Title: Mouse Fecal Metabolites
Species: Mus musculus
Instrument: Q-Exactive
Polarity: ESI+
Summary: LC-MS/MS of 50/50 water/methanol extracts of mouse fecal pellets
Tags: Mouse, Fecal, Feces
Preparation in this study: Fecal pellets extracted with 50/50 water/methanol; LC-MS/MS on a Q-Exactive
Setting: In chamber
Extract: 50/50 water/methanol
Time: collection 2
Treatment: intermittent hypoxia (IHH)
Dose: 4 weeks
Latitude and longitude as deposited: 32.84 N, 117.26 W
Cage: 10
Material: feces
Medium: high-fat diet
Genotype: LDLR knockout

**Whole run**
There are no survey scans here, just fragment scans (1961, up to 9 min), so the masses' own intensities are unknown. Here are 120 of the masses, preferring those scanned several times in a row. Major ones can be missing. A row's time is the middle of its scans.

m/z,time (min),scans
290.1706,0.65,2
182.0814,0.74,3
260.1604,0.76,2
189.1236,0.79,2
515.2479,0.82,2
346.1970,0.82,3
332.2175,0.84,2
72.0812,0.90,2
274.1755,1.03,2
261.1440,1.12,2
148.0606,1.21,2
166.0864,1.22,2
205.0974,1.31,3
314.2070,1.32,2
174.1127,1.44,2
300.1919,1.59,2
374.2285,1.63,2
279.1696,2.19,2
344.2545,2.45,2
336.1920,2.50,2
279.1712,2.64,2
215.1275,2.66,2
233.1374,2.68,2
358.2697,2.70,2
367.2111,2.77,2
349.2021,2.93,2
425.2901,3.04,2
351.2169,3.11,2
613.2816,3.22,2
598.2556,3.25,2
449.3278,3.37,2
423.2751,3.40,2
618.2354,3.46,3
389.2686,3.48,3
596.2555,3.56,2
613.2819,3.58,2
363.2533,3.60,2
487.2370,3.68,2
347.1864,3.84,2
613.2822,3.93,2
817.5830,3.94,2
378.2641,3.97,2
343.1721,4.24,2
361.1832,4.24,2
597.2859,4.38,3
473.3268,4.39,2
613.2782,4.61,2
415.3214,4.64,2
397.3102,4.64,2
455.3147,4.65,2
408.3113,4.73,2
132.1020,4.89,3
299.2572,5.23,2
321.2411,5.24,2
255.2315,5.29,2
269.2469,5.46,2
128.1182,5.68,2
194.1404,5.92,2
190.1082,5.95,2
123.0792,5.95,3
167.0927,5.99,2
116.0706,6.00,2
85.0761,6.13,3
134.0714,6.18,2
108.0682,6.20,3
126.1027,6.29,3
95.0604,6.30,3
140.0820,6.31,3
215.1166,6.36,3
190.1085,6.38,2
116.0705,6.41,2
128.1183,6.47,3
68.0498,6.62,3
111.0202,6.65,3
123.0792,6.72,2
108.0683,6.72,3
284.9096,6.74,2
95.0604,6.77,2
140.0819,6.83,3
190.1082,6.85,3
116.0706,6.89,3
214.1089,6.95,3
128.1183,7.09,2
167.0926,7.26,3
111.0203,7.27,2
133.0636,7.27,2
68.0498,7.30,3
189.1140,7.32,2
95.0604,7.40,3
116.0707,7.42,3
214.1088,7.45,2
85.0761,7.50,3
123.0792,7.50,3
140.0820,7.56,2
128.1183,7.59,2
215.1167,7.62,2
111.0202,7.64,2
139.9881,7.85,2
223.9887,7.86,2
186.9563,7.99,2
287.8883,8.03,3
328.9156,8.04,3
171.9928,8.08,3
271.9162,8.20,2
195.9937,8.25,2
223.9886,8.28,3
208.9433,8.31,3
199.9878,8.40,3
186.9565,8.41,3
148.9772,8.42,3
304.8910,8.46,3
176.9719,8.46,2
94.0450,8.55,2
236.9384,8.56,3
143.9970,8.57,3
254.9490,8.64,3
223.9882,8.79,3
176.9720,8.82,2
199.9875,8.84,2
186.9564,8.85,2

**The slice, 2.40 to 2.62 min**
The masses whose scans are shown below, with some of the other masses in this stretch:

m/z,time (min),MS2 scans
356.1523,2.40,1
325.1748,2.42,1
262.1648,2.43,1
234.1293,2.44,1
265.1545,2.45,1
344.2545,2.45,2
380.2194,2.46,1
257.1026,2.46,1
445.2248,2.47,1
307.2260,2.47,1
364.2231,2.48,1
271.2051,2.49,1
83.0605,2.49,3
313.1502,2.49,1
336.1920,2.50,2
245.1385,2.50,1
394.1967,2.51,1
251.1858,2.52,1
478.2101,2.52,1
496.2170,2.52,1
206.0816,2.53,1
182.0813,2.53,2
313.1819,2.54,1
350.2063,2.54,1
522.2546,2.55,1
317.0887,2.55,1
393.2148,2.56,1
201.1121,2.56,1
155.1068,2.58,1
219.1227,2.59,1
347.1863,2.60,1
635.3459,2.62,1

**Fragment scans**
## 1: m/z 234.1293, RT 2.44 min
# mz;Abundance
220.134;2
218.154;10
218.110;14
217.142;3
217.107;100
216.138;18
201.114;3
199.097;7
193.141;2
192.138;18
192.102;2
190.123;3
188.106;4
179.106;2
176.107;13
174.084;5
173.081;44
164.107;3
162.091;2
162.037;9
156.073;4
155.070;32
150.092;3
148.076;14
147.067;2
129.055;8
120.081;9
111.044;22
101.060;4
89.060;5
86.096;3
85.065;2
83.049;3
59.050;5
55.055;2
Fragments with one fitting formula: 120.081 C8H10N+, 59.050 C3H7O+.

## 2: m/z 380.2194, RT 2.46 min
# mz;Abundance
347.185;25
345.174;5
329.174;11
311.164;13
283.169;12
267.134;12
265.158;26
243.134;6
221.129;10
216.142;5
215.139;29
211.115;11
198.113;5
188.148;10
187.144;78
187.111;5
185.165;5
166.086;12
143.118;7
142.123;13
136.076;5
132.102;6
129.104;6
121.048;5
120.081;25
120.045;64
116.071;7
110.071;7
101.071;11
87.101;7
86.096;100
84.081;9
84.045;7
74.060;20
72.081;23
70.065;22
Tentatively Thr-Ile-Phe, CCC(C)C(NC(=O)C(N)C(C)O)C(=O)NC(Cc1ccccc1)C(=O)O or a related isomer (C19H29N3O5, [M+H]+). Class: Polypeptides.
Peaks:
70.065 = C4H8N+
72.081 = C4H10N+
74.060 = C3H8NO+
84.045 = C4H6NO+
84.081 = C5H10N+
86.096 = C5H12N+
101.071 = C4H9N2O+
110.071 = C5H8N3+
116.071 = C5H10NO2+
120.045 = C7H6NO+
120.081 = C8H10N+
132.102 = C6H14NO2+
136.076 = C8H10NO+
142.123 = C8H16NO+
143.118 = C7H15N2O+
166.086 = C9H12NO2+
185.165 = C10H21N2O+ (C9H9NO4 lost)
187.111 = C13H15O+ (C6H15N3O4 lost)
187.144 = C9H19N2O2+ (C10H11NO3 lost)
198.113 = C10H16NO3+ (C9H14N2O2 lost)
215.139 = C10H19N2O3+ (C9H11NO2 lost)
221.129 = C12H17N2O2+ (C7H13NO3 lost)
243.134 = C11H19N2O4+ (C8H11NO lost)
265.158 = C17H19N3+•
267.134 = C13H19N2O4+ (C6H11NO lost)
283.169 = C17H21N3O+•
311.164 = C18H21N3O2+•
329.174 = C18H23N3O3+•
347.185 = C18H25N3O4+•

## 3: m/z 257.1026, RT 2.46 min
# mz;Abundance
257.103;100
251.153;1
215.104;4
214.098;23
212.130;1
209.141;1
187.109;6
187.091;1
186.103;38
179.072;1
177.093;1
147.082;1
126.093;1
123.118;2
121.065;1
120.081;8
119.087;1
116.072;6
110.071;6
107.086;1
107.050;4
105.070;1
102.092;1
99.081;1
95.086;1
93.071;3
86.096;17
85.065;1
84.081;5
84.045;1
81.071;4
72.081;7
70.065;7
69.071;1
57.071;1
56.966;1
Likely Lumiflavin, Cc1cc2nc3c(O)nc(=O)nc-3n(C)c2cc1C (C13H12N4O2, [M+H]+). Class: Pteridines and derivatives.
Peaks:
70.065 = C4H8N+ (C9H5N3O2 lost)
81.071 = C6H9+ (C7H4N4O2 lost)
93.071 = C7H9+ (C6H4N4O2 lost)
107.050 = C7H7O+ (C6H6N4O lost)
110.071 = C5H8N3+ (C8H5NO2 lost)
120.081 = C8H10N+ (C5H3N3O2 lost)
186.103 = C11H12N3+ (C2HNO2 lost)
214.098 = C12H12N3O+ (HNCO lost)
257.103 = C13H13N4O2+ precursor
Possible structures for C13H12N4O2 [M+H]+ (probability):
Lumiflavin, Cc1cc2nc3c(O)nc(=O)nc-3n(C)c2cc1C (0.78)
none of these (0.22)

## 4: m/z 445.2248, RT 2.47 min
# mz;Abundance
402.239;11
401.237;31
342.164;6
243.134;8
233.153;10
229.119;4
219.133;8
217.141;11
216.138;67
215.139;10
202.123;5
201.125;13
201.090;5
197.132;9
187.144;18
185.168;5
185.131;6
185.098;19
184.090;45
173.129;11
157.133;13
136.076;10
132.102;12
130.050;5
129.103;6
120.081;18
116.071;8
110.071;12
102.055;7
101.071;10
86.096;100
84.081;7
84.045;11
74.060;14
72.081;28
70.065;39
Mass differences fit CO2 to 401.237. Fragments with one fitting formula: 120.081 C8H10N+, 116.071 C5H10NO2+, 102.055 C4H8NO2+, 101.071 C4H9N2O+, 86.096 C5H12N+, 84.081 C5H10N+, 84.045 C4H6NO+, 74.060 C3H8NO+, 72.081 C4H10N+, 70.065 C4H8N+. Often a marker: 120.081 (phenylalanine immonium), 86.096 (leucine or isoleucine immonium), 70.065 (proline immonium); isomers are possible.

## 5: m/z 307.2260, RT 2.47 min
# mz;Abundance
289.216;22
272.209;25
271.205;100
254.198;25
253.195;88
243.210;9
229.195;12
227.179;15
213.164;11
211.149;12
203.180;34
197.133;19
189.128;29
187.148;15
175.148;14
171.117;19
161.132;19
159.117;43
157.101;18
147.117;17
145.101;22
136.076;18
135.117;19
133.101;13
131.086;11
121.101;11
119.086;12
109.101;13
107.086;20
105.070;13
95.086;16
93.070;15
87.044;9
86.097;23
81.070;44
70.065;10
Mass differences fit H2O to 289.216, 2 H2O to 271.205, 3 H2O to 253.195. Fragments with one fitting formula: 161.132 C12H17+, 159.117 C12H15+, 147.117 C11H15+, 145.101 C11H13+, 135.117 C10H15+, 133.101 C10H13+, 131.086 C10H11+, 121.101 C9H13+, 119.086 C9H11+, 109.101 C8H13+, 107.086 C8H11+, 105.070 C8H9+, 95.086 C7H11+, 93.070 C7H9+, 87.044 C4H7O2+, 86.097 C5H12N+, 81.070 C6H9+, 70.065 C4H8N+. Often a marker: 86.097 (leucine or isoleucine immonium); isomers are possible.

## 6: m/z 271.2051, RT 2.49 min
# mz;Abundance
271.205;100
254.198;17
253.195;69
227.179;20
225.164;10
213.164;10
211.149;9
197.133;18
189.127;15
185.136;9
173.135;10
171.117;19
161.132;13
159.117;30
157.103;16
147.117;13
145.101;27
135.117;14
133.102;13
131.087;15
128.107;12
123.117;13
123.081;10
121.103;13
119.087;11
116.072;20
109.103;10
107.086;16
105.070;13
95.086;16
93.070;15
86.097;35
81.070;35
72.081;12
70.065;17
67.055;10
Mass differences fit H2O to 253.195, C2H6O to 225.164. Fragments with one fitting formula: 171.117 C13H15+, 161.132 C12H17+, 159.117 C12H15+, 147.117 C11H15+, 145.101 C11H13+, 135.117 C10H15+, 133.102 C10H13+, 123.117 C9H15+, 107.086 C8H11+, 105.070 C8H9+, 95.086 C7H11+, 93.070 C7H9+, 81.070 C6H9+, 70.065 C4H8N+, 67.055 C5H7+. Often a marker: 70.065 (proline immonium); isomers are possible.

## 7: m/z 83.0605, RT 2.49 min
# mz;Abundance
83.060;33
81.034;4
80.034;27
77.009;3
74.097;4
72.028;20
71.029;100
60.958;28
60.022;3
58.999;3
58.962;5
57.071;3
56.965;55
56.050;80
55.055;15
Ion formula C4H7N2+; adduct and structure open. This scan alone may not settle the call. Some main peaks are unassigned, so the spectrum may be mixed.

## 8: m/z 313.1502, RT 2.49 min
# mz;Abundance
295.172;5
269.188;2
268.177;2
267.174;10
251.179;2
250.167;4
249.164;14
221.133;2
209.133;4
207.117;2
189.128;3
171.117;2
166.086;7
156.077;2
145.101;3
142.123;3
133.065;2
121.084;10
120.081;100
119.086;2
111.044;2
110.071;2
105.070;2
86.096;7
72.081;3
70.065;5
Fragments with one fitting formula: 120.081 C8H10N+, 86.096 C5H12N+. Often a marker: 120.081 (phenylalanine immonium); isomers are possible.

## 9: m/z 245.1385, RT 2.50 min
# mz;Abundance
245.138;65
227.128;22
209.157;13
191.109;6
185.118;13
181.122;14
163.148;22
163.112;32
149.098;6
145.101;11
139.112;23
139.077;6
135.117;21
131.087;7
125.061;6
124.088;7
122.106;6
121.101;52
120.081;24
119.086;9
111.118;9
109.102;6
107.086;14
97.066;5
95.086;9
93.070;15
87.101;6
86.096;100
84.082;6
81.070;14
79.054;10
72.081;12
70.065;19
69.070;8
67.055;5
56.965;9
Mass differences fit H2O to 227.128, C2H4O2 to 185.118, CH2O2 + H2O to 181.122. Fragments with one fitting formula: 135.117 C10H15+, 121.101 C9H13+, 120.081 C8H10N+, 109.102 C8H13+, 107.086 C8H11+, 97.066 C6H9O+, 95.086 C7H11+, 93.070 C7H9+, 86.096 C5H12N+, 84.082 C5H10N+, 81.070 C6H9+, 79.054 C6H7+, 72.081 C4H10N+, 70.065 C4H8N+, 69.070 C5H9+, 67.055 C5H7+. Often a marker: 120.081 (phenylalanine immonium), 86.096 (leucine or isoleucine immonium), 70.065 (proline immonium); isomers are possible.

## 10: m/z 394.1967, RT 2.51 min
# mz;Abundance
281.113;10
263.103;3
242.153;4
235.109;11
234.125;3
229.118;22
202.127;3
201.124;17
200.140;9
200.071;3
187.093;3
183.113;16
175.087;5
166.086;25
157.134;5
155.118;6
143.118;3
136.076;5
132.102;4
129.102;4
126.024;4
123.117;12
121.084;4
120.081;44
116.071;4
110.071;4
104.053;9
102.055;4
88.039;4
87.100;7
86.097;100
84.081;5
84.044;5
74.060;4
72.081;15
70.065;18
Ion C19H28N3O6+, likely [M+H]+ of C19H27N3O6; structure open.
Peaks:
70.065 = C4H8N+
72.081 = C4H10N+
84.044 = C4H6NO+
84.081 = C5H10N+
86.097 = C5H12N+
116.071 = C5H10NO2+
120.081 = C8H10N+
123.117 = C9H15+
129.102 = C6H13N2O+
132.102 = C6H14NO2+
136.076 = C8H10NO+
155.118 = C8H15N2O+
157.134 = C8H17N2O+
166.086 = C9H12NO2+
175.087 = C10H11N2O+
183.113 = C9H15N2O2+
200.140 = C9H18N3O2+ (C10H10O4 lost)
201.124 = C9H17N2O3+ (C10H11NO3 lost)
229.118 = C10H17N2O4+ (C9H11NO2 lost)
235.109 = C12H15N2O3+ (C7H13NO3 lost)
242.153 = C16H20NO+ (C3H8N2O5 lost)
281.113 = C13H17N2O5+ (C6H11NO lost)

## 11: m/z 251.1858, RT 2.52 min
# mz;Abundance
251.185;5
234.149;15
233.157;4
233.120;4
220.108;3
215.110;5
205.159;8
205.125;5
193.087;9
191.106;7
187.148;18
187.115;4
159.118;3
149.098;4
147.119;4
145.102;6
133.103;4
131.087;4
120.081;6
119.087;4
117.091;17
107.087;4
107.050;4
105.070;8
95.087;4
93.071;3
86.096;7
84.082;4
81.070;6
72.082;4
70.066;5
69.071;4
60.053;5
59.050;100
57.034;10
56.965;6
[M+H]+ of C12H26O5; best candidate, uncertain: Tetrapropylene glycol, CC(O)COC(C)COC(C)COC(C)CO. Class: Organooxygen compounds.
Peaks:
57.034 = C3H5O+
59.050 = C3H7O+ (C9H20O4 lost)
69.071 = C5H9+
81.070 = C6H9+
105.070 = C8H9+
117.091 = C6H13O2+ (C6H14O3 lost)
251.185 = C12H27O5+ precursor
Possible structures for C12H26O5 [M+H]+ (probability):
Tetrapropylene glycol, CC(O)COC(C)COC(C)COC(C)CO (0.68)
none of these (0.32)

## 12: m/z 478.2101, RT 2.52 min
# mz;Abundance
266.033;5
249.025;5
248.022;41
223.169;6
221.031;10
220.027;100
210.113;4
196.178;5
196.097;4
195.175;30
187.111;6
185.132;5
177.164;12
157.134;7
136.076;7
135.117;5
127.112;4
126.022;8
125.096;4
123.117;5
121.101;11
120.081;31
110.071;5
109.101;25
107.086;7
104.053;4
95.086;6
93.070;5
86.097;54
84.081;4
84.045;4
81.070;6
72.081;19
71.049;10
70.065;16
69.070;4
Fragments with one fitting formula: 135.117 C10H15+, 123.117 C9H15+, 121.101 C9H13+, 120.081 C8H10N+, 109.101 C8H13+, 107.086 C8H11+, 95.086 C7H11+, 86.097 C5H12N+, 81.070 C6H9+, 72.081 C4H10N+, 70.065 C4H8N+. Often a marker: 120.081 (phenylalanine immonium), 86.097 (leucine or isoleucine immonium), 70.065 (proline immonium); isomers are possible.

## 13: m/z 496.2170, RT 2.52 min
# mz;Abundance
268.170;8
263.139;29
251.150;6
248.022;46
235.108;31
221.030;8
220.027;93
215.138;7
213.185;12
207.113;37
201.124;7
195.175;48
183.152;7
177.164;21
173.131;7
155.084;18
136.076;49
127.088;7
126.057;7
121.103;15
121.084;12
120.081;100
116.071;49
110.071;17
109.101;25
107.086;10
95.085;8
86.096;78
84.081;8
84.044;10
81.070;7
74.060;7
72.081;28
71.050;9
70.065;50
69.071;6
Fragments with one fitting formula: 120.081 C8H10N+, 116.071 C5H10NO2+, 109.101 C8H13+, 107.086 C8H11+, 95.085 C7H11+, 86.096 C5H12N+, 84.081 C5H10N+, 84.044 C4H6NO+, 81.070 C6H9+, 74.060 C3H8NO+, 72.081 C4H10N+, 71.050 C4H7O+, 70.065 C4H8N+, 69.071 C5H9+. Often a marker: 120.081 (phenylalanine immonium), 86.096 (leucine or isoleucine immonium), 70.065 (proline immonium); isomers are possible.

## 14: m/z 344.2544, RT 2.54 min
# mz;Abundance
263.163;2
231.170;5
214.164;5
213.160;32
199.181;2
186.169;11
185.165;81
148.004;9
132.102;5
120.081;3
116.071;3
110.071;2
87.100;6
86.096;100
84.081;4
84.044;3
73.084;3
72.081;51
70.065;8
Ion C17H34N3O4+, likely [M+H]+ of C17H33N3O4; structure open. Class: Polypeptides.
Peaks:
70.065 = C4H8N+
72.081 = C4H10N+
86.096 = C5H12N+
132.102 = C6H14NO2+
185.165 = C10H21N2O+ (C7H13NO3 lost)
213.160 = C11H21N2O2+ (C6H13NO2 lost)
231.170 = C11H23N2O3+ (C6H11NO lost)
Possible structures for C17H33N3O4 [M+H]+ (probability):
Val-Ile-Ile, CCC(C)C(NC(=O)C(NC(=O)C(N)C(C)C)C(C)CC)C(=O)O (0.06)
Val-Ile-Leu, CCC(C)C(NC(=O)C(N)C(C)C)C(=O)NC(CC(C)C)C(=O)O (0.04)
Val-Leu-Ile, CCC(C)C(NC(=O)C(CC(C)C)NC(=O)C(N)C(C)C)C(=O)O (0.03)
none of these (0.87)

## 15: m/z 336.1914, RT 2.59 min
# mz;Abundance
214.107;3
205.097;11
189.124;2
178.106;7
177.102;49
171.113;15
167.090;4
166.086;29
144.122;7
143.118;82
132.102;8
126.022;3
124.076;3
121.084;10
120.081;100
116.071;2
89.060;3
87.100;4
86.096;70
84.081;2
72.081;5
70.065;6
Tentatively Gly-Leu-Phe, CC(C)CC(NC(=O)CN)C(=O)NC(Cc1ccccc1)C(=O)O or a related isomer (C17H25N3O4, [M+H]+). Class: Carboxylic acids and derivatives.
Peaks:
70.065 = C4H8N+
72.081 = C4H10N+
86.096 = C5H12N+
120.081 = C8H10N+
132.102 = C6H14NO2+
143.118 = C7H15N2O+ (C10H11NO3 lost)
166.086 = C9H12NO2+ (C8H14N2O2 lost)
171.113 = C8H15N2O2+ (C9H11NO2 lost)
177.102 = C10H13N2O+ (C7H13NO3 lost)
205.097 = C11H13N2O2+ (C6H13NO2 lost)
Possible structures for C17H25N3O4 [M+H]+ (probability):
Gly-Leu-Phe, CC(C)CC(NC(=O)CN)C(=O)NC(Cc1ccccc1)C(=O)O (0.29)
Gly-Phe-Leu, CC(C)CC(NC(=O)C(Cc1ccccc1)NC(=O)CN)C(=O)O (0.05)
Gly-Phe-Ile, CCC(C)C(NC(=O)C(Cc1ccccc1)NC(=O)CN)C(=O)O (0.05)
Gly-Ile-Phe, CCC(C)C(NC(=O)CN)C(=O)NC(Cc1ccccc1)C(=O)O (0.05)
none of these (0.56)

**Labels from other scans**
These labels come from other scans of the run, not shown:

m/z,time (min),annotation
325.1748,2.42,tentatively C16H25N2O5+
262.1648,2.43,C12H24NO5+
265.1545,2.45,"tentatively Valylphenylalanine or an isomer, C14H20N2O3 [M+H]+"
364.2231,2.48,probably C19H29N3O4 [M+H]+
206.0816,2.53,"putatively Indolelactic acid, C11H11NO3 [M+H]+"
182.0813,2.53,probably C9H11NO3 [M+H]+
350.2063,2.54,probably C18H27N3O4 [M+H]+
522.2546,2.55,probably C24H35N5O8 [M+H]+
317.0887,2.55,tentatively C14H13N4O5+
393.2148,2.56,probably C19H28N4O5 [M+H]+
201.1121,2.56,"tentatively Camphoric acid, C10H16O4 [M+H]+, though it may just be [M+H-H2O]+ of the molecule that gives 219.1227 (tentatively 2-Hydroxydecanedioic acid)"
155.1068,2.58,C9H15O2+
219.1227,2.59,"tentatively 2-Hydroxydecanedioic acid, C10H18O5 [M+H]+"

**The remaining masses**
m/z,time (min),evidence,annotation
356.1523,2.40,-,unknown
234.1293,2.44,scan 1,unknown
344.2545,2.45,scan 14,probably C17H33N3O4 [M+H]+
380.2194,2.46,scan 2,"tentatively Thr-Ile-Phe or an isomer, C19H29N3O5 [M+H]+"
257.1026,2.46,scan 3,"likely Lumiflavin, C13H12N4O2 [M+H]+"
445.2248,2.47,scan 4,unknown
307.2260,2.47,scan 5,unknown
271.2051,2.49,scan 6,unknown
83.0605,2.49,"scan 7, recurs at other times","probably C4H7N2+ (the spectrum may be mixed) (perhaps background, or a peak's tail)"
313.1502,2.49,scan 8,unknown
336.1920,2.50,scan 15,"tentatively Gly-Leu-Phe or an isomer, C17H25N3O4 [M+H]+"
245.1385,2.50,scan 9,unknown
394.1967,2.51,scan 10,probably C19H27N3O6 [M+H]+
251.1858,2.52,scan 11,"tentatively Tetrapropylene glycol, C12H26O5 [M+H]+, usually a lab contaminant"
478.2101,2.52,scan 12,unknown
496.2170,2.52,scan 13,unknown
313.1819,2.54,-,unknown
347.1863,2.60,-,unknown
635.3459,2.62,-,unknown